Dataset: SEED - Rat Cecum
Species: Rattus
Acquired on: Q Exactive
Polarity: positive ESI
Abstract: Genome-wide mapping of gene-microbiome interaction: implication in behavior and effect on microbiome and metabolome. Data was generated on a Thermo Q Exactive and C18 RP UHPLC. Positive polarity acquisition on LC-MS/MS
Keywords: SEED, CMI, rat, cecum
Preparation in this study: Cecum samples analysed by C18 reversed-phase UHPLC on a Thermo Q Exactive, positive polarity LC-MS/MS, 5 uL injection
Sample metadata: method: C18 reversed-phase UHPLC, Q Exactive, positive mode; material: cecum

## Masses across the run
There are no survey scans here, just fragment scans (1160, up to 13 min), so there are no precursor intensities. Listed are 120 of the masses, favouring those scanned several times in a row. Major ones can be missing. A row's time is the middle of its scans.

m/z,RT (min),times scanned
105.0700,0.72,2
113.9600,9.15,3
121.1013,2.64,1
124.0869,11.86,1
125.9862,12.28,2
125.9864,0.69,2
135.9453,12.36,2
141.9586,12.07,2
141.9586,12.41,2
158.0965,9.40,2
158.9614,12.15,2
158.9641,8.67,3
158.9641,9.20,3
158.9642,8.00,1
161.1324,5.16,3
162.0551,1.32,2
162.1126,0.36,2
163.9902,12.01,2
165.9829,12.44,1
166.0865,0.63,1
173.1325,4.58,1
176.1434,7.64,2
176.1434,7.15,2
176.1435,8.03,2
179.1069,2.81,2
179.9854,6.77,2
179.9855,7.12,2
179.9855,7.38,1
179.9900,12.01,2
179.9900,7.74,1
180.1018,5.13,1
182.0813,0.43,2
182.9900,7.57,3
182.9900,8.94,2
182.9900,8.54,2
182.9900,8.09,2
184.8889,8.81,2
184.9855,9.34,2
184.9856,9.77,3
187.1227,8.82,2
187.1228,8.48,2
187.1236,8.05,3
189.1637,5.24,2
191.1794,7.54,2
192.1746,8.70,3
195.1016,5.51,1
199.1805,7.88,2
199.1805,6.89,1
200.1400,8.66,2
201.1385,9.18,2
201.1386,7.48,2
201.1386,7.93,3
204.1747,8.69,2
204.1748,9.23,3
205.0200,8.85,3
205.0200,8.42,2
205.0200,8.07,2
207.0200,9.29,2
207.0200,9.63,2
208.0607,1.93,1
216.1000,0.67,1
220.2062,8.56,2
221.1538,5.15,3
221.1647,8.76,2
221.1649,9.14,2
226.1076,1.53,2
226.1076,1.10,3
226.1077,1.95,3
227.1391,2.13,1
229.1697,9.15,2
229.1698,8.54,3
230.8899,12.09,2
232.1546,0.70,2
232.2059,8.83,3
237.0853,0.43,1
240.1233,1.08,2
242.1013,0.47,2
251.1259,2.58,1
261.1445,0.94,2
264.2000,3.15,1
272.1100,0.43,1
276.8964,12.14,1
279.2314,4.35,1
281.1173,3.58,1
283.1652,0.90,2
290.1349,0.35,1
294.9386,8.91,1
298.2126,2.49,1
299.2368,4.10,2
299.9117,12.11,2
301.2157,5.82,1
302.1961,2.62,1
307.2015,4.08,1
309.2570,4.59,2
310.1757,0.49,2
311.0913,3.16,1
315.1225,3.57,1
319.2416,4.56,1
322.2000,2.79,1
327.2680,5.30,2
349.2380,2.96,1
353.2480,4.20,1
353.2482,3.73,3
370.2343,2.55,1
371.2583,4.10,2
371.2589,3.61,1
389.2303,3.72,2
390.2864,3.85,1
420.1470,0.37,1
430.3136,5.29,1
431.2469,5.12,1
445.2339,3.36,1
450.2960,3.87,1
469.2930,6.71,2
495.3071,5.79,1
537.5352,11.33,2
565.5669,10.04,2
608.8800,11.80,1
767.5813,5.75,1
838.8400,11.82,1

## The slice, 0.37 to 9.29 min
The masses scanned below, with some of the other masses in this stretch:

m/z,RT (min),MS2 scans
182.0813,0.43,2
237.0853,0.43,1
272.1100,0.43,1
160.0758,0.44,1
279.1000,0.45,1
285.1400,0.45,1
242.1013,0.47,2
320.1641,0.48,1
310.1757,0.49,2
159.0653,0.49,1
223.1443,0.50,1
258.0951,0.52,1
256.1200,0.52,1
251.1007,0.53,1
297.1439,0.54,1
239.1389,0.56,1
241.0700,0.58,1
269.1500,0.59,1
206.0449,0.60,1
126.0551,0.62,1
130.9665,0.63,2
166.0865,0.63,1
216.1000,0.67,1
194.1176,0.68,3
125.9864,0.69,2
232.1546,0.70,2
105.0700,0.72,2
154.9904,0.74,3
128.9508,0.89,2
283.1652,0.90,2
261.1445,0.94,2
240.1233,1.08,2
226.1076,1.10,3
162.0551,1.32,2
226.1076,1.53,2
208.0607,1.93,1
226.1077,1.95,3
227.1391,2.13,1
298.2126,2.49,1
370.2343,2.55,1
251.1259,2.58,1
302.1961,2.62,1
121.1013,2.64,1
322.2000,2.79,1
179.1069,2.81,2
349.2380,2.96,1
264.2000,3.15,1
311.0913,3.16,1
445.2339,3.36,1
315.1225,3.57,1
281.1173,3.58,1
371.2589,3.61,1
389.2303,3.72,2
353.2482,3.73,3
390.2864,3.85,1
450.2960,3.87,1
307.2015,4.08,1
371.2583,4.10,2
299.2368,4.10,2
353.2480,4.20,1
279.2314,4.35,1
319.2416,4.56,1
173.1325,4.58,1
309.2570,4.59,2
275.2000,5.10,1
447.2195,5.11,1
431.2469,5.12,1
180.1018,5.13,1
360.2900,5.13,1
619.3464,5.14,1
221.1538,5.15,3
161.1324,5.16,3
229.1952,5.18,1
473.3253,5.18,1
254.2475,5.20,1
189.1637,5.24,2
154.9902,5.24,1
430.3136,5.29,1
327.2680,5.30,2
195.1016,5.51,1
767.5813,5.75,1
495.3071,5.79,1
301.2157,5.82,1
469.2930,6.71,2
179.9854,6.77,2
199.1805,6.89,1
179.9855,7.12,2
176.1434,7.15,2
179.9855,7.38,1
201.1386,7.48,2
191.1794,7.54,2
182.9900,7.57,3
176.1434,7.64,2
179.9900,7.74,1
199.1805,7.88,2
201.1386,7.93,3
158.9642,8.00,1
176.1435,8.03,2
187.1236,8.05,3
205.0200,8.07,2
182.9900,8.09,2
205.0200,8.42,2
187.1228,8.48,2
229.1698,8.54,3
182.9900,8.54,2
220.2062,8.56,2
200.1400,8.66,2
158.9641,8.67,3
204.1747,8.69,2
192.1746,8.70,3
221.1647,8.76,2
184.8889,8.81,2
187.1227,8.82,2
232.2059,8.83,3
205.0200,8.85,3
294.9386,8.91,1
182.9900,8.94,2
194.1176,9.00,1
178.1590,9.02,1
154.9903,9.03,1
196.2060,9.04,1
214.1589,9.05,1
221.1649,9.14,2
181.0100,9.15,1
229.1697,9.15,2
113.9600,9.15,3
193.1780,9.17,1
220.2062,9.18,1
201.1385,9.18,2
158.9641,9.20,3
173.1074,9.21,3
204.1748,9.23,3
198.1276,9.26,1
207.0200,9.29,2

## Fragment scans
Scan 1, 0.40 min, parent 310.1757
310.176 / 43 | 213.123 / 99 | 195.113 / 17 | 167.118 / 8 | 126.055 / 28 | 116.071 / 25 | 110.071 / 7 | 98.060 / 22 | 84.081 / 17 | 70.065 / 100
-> Likely Pro-Pro-Pro, O=C(O)C1CCCN1C(=O)C1CCCN1C(=O)C1CCCN1 or a close isomer (C15H23N3O4, [M+H]+). Likely class: Polypeptides.
Fragment ions: 310.176: C15H24N3O4+ precursor; 213.123: C10H17N2O3+ loss of C5H7NO; 195.113: C10H15N2O2+; 167.118: C9H15N2O+; 126.055: C6H8NO2+; 116.071: C5H10NO2+; 110.071: C5H8N3+; 98.060: C5H8NO+; 84.081: C5H10N+; 70.065: C4H8N+

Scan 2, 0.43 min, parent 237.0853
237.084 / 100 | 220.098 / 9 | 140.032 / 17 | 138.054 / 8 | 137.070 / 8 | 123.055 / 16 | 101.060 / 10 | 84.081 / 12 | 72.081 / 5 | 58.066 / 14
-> Best ion formula, uncertain: C9H14N2NaO4+. Likely class: Carboxylic acids and derivatives.
Fragment ions: 237.084: C9H14N2NaO4+ precursor; 140.032: C4H7NNaO3+ loss of C5H7NO; 138.054: C7H8NO2+ loss of C2H6NNaO2; 137.070: C7H9N2O+; 123.055: C6H7N2O+; 101.060: C5H9O2+; 84.081: C5H10N+; 72.081: C4H10N+; 58.066: C3H8N+

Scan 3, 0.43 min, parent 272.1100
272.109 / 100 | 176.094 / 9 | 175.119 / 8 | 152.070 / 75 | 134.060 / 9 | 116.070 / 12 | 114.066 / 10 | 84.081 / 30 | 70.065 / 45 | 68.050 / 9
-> Small ions: 116.070 C5H10NO2+, 114.066 C4H8N3O+, 84.081 C5H10N+, 70.065 C4H8N+, 68.050 C4H6N+. Possible markers: 84.081 (lysine or pipecolate immonium), 70.065 (proline immonium).

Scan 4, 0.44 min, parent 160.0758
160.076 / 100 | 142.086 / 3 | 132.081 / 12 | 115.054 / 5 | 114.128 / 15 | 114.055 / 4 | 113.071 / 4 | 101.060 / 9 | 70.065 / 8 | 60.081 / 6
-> C10H10NO+; most likely C10H9NO as [M+H]+. No structure assigned.

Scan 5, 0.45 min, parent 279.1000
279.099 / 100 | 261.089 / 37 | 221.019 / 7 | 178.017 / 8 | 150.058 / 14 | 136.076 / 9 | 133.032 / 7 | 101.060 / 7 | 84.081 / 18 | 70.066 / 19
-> Precursor loses H2O to 261.089, C5H7NO3 to 150.058. Small ions: 136.076 C8H10NO+, 101.060 C5H9O2+, 84.081 C5H10N+, 70.066 C4H8N+. Possible markers: 136.076 (tyrosine immonium), 84.081 (lysine or pipecolate immonium), 70.066 (proline immonium).

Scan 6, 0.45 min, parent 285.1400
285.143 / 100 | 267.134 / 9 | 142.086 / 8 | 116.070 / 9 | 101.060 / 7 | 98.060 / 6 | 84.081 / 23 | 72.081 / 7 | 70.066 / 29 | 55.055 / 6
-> Small ions: 116.070 C5H10NO2+, 84.081 C5H10N+, 72.081 C4H10N+, 70.066 C4H8N+, 55.055 C4H7+. Possible markers: 84.081 (lysine or pipecolate immonium), 70.066 (proline immonium).

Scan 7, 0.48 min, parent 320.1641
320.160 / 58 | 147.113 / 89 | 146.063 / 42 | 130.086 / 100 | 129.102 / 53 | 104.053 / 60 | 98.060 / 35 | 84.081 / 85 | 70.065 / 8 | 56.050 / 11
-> Formula candidates: C13H26N3O4S+ 0.73. The first would be C13H25N3O4S as [M+H]+. If C13H26N3O4S+: fragments: 147.113 C6H15N2O2+, 146.063 C6H12NOS+, 130.086 C6H12NO2+, 129.102 C6H13N2O+, 104.053 C4H10NS+, 98.060 C5H8NO+, 84.081 C5H10N+, 70.065 C4H8N+, 56.050 C3H6N+.

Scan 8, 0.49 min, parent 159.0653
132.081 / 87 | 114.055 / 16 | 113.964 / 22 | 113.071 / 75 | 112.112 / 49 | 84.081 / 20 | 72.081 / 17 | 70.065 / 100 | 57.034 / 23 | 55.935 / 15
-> Small ions: 114.055 C5H8NO2+, 113.071 C5H9N2O+, 57.034 C3H5O+.

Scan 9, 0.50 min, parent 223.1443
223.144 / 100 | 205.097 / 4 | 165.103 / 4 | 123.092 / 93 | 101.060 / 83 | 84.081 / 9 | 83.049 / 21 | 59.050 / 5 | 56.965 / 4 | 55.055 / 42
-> Best ion formula, uncertain: C12H19N2O2+.
Fragment ions: 223.144: C12H19N2O2+ precursor; 123.092: C7H11N2+; 101.060: C5H9O2+; 84.081: C5H10N+; 83.049: C5H7O+; 59.050: C3H7O+; 55.055: C4H7+

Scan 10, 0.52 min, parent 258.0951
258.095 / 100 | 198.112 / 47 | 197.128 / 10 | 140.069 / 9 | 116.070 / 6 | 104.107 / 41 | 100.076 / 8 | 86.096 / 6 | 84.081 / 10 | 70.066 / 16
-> Best ion formula, uncertain: C9H17NNaO6+. Another ion of the same compound would help confirm this.
Fragment ions: 258.095: C9H17NNaO6+ precursor; 140.069: C5H11NNaO2+; 116.070: C5H10NO2+; 104.107: C5H14NO+; 100.076: C5H10NO+; 86.096: C5H12N+; 84.081: C5H10N+; 70.066: C4H8N+

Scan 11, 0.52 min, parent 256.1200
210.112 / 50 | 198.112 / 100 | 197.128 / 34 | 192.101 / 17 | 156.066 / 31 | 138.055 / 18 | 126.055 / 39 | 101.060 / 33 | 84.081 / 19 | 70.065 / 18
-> Small ions: 156.066 C7H10NO3+, 138.055 C7H8NO2+, 84.081 C5H10N+, 70.065 C4H8N+. Possible markers: 84.081 (lysine or pipecolate immonium), 70.065 (proline immonium).

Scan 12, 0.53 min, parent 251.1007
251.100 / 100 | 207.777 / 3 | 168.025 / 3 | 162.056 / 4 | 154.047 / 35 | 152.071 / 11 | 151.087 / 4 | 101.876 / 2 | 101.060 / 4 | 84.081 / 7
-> Best ion formula, uncertain: C10H16N2NaO4+.
Fragment ions: 251.100: C10H16N2NaO4+ precursor; 162.056: C9H8NO2+; 154.047: C5H9NNaO3+ loss of C5H7NO; 152.071: C8H10NO2+ loss of C2H6NNaO2; 151.087: C8H11N2O+; 101.060: C5H9O2+; 84.081: C5H10N+

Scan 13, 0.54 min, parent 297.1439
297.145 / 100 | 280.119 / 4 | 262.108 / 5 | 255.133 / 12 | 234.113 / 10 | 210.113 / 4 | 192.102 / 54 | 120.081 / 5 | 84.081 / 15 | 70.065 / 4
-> Ion formula C14H21N2O5+; adduct and structure open. This scan alone may not settle the call.
Fragment ions: 297.145: C14H21N2O5+ precursor; 280.119: C14H18NO5+ loss of NH3; 262.108: C14H16NO4+ loss of H2O + NH3; 255.133: C12H19N2O4+ loss of C2H2O; 234.113: C13H16NO3+ loss of CH5NO2; 210.113: C11H16NO3+ loss of C3H5NO2; 192.102: C11H14NO2+; 120.081: C8H10N+; 84.081: C5H10N+; 70.065: C4H8N+
Candidates for C14H20N2O5 [M+H]+, with the chance of each: CC(=O)NC(CCCCn1cc(O)c(=O)cc1C)C(=O)O (in silico), p=0.09; CC(=O)NC(CCCCn1ccc(=O)c(O)c1C)C(=O)O (in silico), p=0.04; CC(=O)NC(CCCCNCC(=O)c1ccco1)C(=O)O (in silico), p=0.03; none of these, p=0.84

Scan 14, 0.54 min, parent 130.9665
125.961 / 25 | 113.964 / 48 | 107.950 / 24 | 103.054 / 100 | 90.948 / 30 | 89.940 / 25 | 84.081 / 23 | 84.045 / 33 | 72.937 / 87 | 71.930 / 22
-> Reads as iron adduct ion (FeC2H5NO2+).

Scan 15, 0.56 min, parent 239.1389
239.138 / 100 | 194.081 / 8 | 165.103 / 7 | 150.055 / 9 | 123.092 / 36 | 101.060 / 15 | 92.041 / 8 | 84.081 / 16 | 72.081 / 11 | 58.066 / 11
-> Best ion formula, uncertain: C12H19N2O3+.
Fragment ions: 239.138: C12H19N2O3+ precursor; 194.081: C10H12NO3+ loss of C2H7N; 165.103: C9H13N2O+ loss of C3H6O2; 150.055: C8H8NO2+ loss of C4H11NO; 123.092: C7H11N2+; 101.060: C5H9O2+; 84.081: C5H10N+; 72.081: C4H10N+; 58.066: C3H8N+

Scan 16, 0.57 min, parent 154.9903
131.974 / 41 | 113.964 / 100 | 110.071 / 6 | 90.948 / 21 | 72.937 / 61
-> Likely inorganic or metal-containing ion.

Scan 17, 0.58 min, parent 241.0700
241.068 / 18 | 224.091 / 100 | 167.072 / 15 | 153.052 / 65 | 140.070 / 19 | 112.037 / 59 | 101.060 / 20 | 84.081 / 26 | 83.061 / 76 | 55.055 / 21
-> Small ions: 101.060 C5H9O2+, 83.061 C4H7N2+, 55.055 C4H7+.

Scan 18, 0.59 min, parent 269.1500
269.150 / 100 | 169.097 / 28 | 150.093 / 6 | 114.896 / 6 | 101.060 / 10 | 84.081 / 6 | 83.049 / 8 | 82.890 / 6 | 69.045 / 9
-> Best ion formula, uncertain: C13H21N2O4+. Another ion of the same compound would help confirm this.
Fragment ions: 269.150: C13H21N2O4+ precursor; 169.097: C8H13N2O2+; 101.060: C5H9O2+; 84.081: C5H10N+; 83.049: C5H7O+; 69.045: C3H5N2+

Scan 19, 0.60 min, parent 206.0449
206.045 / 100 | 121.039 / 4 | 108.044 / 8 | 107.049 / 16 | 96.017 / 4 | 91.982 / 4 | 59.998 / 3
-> Best ion formula, uncertain: C10H8NO4+.
Fragment ions: 206.045: C10H8NO4+ precursor; 108.044: C6H6NO+ loss of C4H2O3; 107.049: C7H7O+ loss of C3HNO3

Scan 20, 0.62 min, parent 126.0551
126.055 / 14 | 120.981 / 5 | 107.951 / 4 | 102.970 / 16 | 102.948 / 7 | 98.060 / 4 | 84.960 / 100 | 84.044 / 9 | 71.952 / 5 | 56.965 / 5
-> Ion formula C6H8NO2+; adduct and structure open. This scan alone may not settle the call. Some main peaks are unassigned, so the spectrum may be mixed.

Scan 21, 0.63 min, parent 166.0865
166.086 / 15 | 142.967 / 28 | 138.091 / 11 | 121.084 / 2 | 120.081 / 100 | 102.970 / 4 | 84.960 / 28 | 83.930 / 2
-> C9H12NO2+; most likely C9H11NO2 as [M+H]+. No structure assigned. This scan alone may not settle the call.
Fragment ions: 166.086: C9H12NO2+ precursor; 138.091: C8H12NO+ loss of CO; 120.081: C8H10N+ loss of CH2O2
Candidates for C9H11NO2 [M+H]+, with the chance of each: Phenylalanine, NC(Cc1ccccc1)C(=O)O, p=0.29; none of these, p=0.71

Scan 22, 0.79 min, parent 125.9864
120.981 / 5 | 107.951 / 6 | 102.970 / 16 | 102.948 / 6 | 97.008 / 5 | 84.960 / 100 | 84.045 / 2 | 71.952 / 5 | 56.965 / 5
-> Likely inorganic or metal-containing ion.

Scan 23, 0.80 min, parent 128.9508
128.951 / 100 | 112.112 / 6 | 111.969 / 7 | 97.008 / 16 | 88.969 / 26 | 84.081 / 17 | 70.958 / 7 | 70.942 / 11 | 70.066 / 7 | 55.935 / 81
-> Likely inorganic or metal-containing ion.

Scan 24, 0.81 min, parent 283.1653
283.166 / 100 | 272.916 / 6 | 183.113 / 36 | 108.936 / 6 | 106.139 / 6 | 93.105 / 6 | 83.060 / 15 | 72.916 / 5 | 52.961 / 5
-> Best ion formula, uncertain: C14H23N2O4+. Another ion of the same compound would help confirm this.
Fragment ions: 283.166: C14H23N2O4+ precursor; 183.113: C9H15N2O2+; 83.060: C4H7N2+

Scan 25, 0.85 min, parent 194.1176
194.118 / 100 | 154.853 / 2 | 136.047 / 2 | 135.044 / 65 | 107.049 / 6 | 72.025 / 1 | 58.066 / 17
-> [M]+ of C11H16NO2; best candidate, uncertain: (4-carboxyphenyl)methyl-trimethylazanium, C[N+](C)(C)Cc1ccc(C(=O)O)cc1.
Fragment ions: 194.118: C11H16NO2+ precursor; 135.044: C8H7O2+ loss of C3H9N; 107.049: C7H7O+ loss of C4H9NO; 58.066: C3H8N+
Candidates for C11H16NO2 [M]+, with the chance of each: (4-carboxyphenyl)methyl-trimethylazanium, C[N+](C)(C)Cc1ccc(C(=O)O)cc1, p=0.58; (3-carboxyphenyl)methyl-trimethylazanium, C[N+](C)(C)Cc1cccc(C(=O)O)c1, p=0.06; none of these, p=0.36

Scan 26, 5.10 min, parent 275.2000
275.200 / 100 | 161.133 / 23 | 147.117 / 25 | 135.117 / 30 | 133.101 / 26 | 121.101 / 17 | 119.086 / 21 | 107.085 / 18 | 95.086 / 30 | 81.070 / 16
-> Small ions: 161.133 C12H17+, 147.117 C11H15+, 135.117 C10H15+, 133.101 C10H13+, 121.101 C9H13+, 119.086 C9H11+, 107.085 C8H11+, 95.086 C7H11+, 81.070 C6H9+.

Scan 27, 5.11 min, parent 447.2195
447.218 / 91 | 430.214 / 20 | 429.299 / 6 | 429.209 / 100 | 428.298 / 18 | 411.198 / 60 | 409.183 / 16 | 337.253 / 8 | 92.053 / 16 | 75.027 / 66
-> Precursor loses H2O to 429.209, 2 H2O to 411.198.

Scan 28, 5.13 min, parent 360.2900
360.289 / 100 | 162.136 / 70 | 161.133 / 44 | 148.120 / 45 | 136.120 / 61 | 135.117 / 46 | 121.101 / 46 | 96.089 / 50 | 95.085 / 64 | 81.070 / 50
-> Best ion formula, uncertain: C23H38NO2+. This scan alone may not settle the call.

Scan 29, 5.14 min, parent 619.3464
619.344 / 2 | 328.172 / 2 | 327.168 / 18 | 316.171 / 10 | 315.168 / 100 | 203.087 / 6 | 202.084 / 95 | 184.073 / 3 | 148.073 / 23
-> Likely Stercobilinogen, CCC1C(=O)NC(Cc2[nH]c(Cc3[nH]c(CC4NC(=O)C(C)C4CC)c(C)c3CCC(=O)O)c(CCC(=O)O)c2C)C1C (C33H48N4O6, [M+Na]+).
Fragment ions: 619.344: C33H48N4NaO6+ precursor; 202.084: C10H13NNaO2+; 148.073: C7H11NNaO+
Candidates for C33H48N4O6 [M+Na]+, with the chance of each: Stercobilinogen, CCC1C(=O)NC(Cc2[nH]c(Cc3[nH]c(CC4NC(=O)C(C)C4CC)c(C)c3CCC(=O)O)c(CCC(=O)O)c2C)C1C, p=0.77; none of these, p=0.23

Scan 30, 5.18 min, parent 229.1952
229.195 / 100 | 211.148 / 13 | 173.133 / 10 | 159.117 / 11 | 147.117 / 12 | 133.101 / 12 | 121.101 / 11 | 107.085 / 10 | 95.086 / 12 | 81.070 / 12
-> Ion formula C17H25+; adduct and structure open.
Fragment ions: 229.195: C17H25+ precursor; 173.133: C13H17+ loss of C4H8; 159.117: C12H15+ loss of C5H10; 147.117: C11H15+ loss of C6H10; 133.101: C10H13+ loss of C7H12; 121.101: C9H13+; 107.085: C8H11+; 95.086: C7H11+; 81.070: C6H9+

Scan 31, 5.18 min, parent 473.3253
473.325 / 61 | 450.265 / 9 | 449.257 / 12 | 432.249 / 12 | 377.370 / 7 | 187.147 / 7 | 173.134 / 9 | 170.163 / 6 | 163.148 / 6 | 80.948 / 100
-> Ion formula C29H45O5+; adduct and structure open. This scan alone may not settle the call. Some main peaks are unassigned, so the spectrum may be mixed.

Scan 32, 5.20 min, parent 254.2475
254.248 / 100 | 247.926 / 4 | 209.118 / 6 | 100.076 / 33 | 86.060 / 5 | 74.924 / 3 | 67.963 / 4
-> Best ion formula, uncertain: C16H32NO+.
Fragment ions: 254.248: C16H32NO+ precursor; 100.076: C5H10NO+; 86.060: C4H8NO+

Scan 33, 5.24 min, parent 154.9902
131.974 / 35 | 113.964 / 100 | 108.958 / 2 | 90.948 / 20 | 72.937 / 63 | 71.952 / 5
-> Likely inorganic or metal-containing ion.

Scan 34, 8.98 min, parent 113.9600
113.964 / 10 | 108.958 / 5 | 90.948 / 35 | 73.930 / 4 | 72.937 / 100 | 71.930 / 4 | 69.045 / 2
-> Likely inorganic or metal-containing ion.

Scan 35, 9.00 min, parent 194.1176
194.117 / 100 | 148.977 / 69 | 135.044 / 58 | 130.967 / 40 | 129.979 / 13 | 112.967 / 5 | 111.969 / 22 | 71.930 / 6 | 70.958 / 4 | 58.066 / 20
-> Best ion formula, uncertain: C11H16NO2+.

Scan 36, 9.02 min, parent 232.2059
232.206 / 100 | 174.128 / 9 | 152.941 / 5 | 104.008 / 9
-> C16H26N+; most likely C16H25N as [M+H]+. No structure assigned.

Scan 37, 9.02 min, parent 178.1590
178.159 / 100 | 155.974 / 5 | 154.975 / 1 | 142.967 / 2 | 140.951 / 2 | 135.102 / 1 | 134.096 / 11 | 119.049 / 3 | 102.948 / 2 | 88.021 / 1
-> Best ion formula, uncertain: C12H20N+.

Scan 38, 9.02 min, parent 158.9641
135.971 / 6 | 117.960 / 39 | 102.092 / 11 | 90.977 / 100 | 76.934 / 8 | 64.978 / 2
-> Likely salt cluster ion.

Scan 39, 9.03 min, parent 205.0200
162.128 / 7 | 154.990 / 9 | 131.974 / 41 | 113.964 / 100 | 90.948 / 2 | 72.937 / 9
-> Likely inorganic or metal-containing ion.

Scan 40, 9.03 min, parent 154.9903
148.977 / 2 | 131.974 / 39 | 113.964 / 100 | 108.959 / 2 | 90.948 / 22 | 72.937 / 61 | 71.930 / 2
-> Likely inorganic or metal-containing ion.

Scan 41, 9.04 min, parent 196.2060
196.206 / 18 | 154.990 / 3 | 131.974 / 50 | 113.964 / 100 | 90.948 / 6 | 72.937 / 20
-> Likely inorganic or metal-containing ion.

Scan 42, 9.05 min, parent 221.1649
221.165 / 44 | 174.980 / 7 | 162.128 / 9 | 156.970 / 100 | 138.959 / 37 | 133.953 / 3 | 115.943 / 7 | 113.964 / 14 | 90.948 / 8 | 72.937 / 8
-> Likely inorganic or metal-containing ion.

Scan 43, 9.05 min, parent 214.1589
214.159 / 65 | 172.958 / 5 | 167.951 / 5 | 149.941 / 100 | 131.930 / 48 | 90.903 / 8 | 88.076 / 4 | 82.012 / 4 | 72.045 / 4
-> Likely inorganic or metal-containing ion.

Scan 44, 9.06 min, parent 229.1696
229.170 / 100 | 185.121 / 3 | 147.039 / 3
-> Best ion formula, uncertain: C15H21N2+. This scan alone may not settle the call.

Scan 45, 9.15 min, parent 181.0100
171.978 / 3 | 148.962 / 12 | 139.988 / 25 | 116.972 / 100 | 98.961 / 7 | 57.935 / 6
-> Likely inorganic or metal-containing ion.

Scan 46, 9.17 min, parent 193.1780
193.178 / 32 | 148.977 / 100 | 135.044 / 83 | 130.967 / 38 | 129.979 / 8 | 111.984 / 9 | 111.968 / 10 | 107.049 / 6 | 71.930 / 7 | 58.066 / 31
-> Best ion formula, uncertain: C13H22N+. The selected precursor is its M+1 isotope peak.

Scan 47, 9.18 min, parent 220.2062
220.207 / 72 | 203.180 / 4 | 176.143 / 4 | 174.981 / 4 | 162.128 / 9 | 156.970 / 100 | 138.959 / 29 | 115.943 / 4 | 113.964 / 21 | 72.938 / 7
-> Likely inorganic or metal-containing ion.

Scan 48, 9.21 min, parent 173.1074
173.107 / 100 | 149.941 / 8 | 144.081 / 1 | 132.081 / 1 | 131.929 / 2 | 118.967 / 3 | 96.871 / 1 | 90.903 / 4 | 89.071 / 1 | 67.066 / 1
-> Likely inorganic or metal-containing ion.

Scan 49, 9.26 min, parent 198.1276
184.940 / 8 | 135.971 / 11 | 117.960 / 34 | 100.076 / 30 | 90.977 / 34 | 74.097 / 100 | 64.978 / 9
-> Best ion formula, uncertain: C14H16N+. This scan alone may not settle the call. Some main peaks are unassigned, so the spectrum may be mixed.

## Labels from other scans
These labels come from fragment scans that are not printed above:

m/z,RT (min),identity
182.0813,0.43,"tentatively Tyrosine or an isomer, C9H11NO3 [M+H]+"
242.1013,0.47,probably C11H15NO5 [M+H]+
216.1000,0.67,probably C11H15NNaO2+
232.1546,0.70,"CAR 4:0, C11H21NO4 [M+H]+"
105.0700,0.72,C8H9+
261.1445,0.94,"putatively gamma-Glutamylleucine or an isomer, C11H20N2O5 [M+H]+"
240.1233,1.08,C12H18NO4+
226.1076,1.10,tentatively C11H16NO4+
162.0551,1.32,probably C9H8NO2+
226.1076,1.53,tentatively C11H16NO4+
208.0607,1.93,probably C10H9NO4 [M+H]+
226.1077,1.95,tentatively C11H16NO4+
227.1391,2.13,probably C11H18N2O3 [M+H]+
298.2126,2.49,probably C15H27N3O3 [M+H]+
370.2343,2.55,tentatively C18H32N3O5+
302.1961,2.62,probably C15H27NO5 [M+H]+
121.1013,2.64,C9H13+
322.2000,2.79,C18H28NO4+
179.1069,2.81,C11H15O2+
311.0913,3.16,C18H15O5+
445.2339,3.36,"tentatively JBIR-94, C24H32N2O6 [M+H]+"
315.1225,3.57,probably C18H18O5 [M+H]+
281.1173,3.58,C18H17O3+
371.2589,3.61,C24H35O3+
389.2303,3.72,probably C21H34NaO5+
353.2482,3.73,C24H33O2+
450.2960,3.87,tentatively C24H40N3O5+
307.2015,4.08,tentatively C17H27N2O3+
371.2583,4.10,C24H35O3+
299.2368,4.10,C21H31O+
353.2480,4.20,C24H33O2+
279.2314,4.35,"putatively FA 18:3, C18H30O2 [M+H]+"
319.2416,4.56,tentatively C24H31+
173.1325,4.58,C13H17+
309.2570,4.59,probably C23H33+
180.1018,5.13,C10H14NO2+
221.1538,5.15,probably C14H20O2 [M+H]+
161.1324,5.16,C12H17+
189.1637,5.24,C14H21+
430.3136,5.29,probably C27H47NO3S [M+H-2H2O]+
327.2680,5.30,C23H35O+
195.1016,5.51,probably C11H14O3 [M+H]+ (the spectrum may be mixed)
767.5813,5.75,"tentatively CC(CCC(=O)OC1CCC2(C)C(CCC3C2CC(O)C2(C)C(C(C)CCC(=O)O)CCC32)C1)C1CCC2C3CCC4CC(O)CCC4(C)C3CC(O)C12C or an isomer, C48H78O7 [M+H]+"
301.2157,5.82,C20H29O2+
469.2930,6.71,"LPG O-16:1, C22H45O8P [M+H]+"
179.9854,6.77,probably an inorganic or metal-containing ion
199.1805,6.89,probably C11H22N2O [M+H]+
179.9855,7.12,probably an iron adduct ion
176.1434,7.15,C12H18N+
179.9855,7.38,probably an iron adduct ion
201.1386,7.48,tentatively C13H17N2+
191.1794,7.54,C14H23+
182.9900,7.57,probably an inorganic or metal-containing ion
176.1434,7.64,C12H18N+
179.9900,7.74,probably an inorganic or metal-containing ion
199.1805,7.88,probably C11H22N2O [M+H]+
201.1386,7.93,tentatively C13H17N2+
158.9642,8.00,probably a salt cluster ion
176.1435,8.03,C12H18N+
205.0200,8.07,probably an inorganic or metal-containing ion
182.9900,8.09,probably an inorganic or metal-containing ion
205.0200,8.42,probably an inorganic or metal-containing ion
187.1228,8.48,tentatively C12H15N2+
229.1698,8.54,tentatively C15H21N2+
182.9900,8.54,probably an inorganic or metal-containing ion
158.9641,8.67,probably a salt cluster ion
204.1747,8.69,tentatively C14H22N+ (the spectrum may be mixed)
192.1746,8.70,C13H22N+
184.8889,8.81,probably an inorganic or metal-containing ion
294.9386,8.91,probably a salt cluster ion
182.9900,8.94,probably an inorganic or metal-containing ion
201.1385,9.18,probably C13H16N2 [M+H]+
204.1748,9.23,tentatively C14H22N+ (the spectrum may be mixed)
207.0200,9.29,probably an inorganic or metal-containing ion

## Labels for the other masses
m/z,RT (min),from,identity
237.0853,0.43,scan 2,tentatively C9H14N2NaO4+
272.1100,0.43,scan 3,unassigned
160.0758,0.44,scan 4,probably C10H9NO [M+H]+
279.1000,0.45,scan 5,unassigned
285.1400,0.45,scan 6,unassigned
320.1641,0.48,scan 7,unassigned
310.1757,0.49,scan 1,"likely Pro-Pro-Pro or an isomer, C15H23N3O4 [M+H]+"
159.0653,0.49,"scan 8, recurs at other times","unassigned (perhaps background, or a peak's tail)"
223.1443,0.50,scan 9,tentatively C12H19N2O2+
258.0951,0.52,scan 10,tentatively C9H17NNaO6+
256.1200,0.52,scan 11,unassigned
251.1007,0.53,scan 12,tentatively C10H16N2NaO4+
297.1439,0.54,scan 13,probably C14H21N2O5+
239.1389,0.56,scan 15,tentatively C12H19N2O3+
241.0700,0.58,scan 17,unassigned
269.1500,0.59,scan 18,tentatively C13H21N2O4+
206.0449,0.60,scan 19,tentatively C10H8NO4+
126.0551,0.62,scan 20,probably C6H8NO2+ (the spectrum may be mixed)
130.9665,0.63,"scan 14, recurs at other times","probably an iron adduct ion (perhaps background, or a peak's tail)"
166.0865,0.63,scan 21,probably C9H11NO2 [M+H]+
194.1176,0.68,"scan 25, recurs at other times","tentatively (4-carboxyphenyl)methyl-trimethylazanium, C11H16NO2 [M]+, usually a lab contaminant (perhaps background, or a peak's tail)"
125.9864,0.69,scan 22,probably an inorganic or metal-containing ion
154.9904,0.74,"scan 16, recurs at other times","probably an inorganic or metal-containing ion (perhaps background, or a peak's tail)"
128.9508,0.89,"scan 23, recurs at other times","probably an inorganic or metal-containing ion (perhaps background, or a peak's tail)"
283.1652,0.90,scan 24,tentatively C14H23N2O4+
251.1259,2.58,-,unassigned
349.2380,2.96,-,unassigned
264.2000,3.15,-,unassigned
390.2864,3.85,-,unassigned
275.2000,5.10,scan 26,unassigned
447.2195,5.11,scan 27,unassigned
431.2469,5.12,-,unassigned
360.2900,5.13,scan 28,tentatively C23H38NO2+
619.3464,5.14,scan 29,"likely Stercobilinogen, C33H48N4O6 [M+Na]+"
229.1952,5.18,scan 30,C17H25+
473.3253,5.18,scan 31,probably C29H45O5+ (the spectrum may be mixed)
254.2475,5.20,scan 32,tentatively C16H32NO+
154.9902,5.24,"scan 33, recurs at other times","probably an inorganic or metal-containing ion (perhaps background, or a peak's tail)"
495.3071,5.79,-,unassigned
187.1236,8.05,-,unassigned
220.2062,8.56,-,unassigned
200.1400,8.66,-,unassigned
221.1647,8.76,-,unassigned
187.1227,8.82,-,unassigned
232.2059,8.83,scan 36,probably C16H25N [M+H]+
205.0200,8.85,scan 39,probably an inorganic or metal-containing ion
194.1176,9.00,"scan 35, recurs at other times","tentatively C11H16NO2+ (perhaps background, or a peak's tail)"
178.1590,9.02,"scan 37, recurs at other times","tentatively C12H20N+ (perhaps background, or a peak's tail)"
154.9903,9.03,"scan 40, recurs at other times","probably an inorganic or metal-containing ion (perhaps background, or a peak's tail)"
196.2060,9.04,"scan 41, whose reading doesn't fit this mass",unassigned
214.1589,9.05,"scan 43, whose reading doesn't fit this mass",unassigned
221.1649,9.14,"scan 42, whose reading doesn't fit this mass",unassigned
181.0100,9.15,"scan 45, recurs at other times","probably an inorganic or metal-containing ion (perhaps background, or a peak's tail)"
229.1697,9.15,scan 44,tentatively C15H21N2+
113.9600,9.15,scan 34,probably an inorganic or metal-containing ion
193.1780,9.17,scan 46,perhaps an isotope peak of C13H22N+
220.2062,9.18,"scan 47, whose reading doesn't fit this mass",unassigned
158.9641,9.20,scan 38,probably a salt cluster ion
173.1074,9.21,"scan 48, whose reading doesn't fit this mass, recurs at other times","unassigned (perhaps background, or a peak's tail)"
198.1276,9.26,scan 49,tentatively C14H16N+ (the spectrum may be mixed)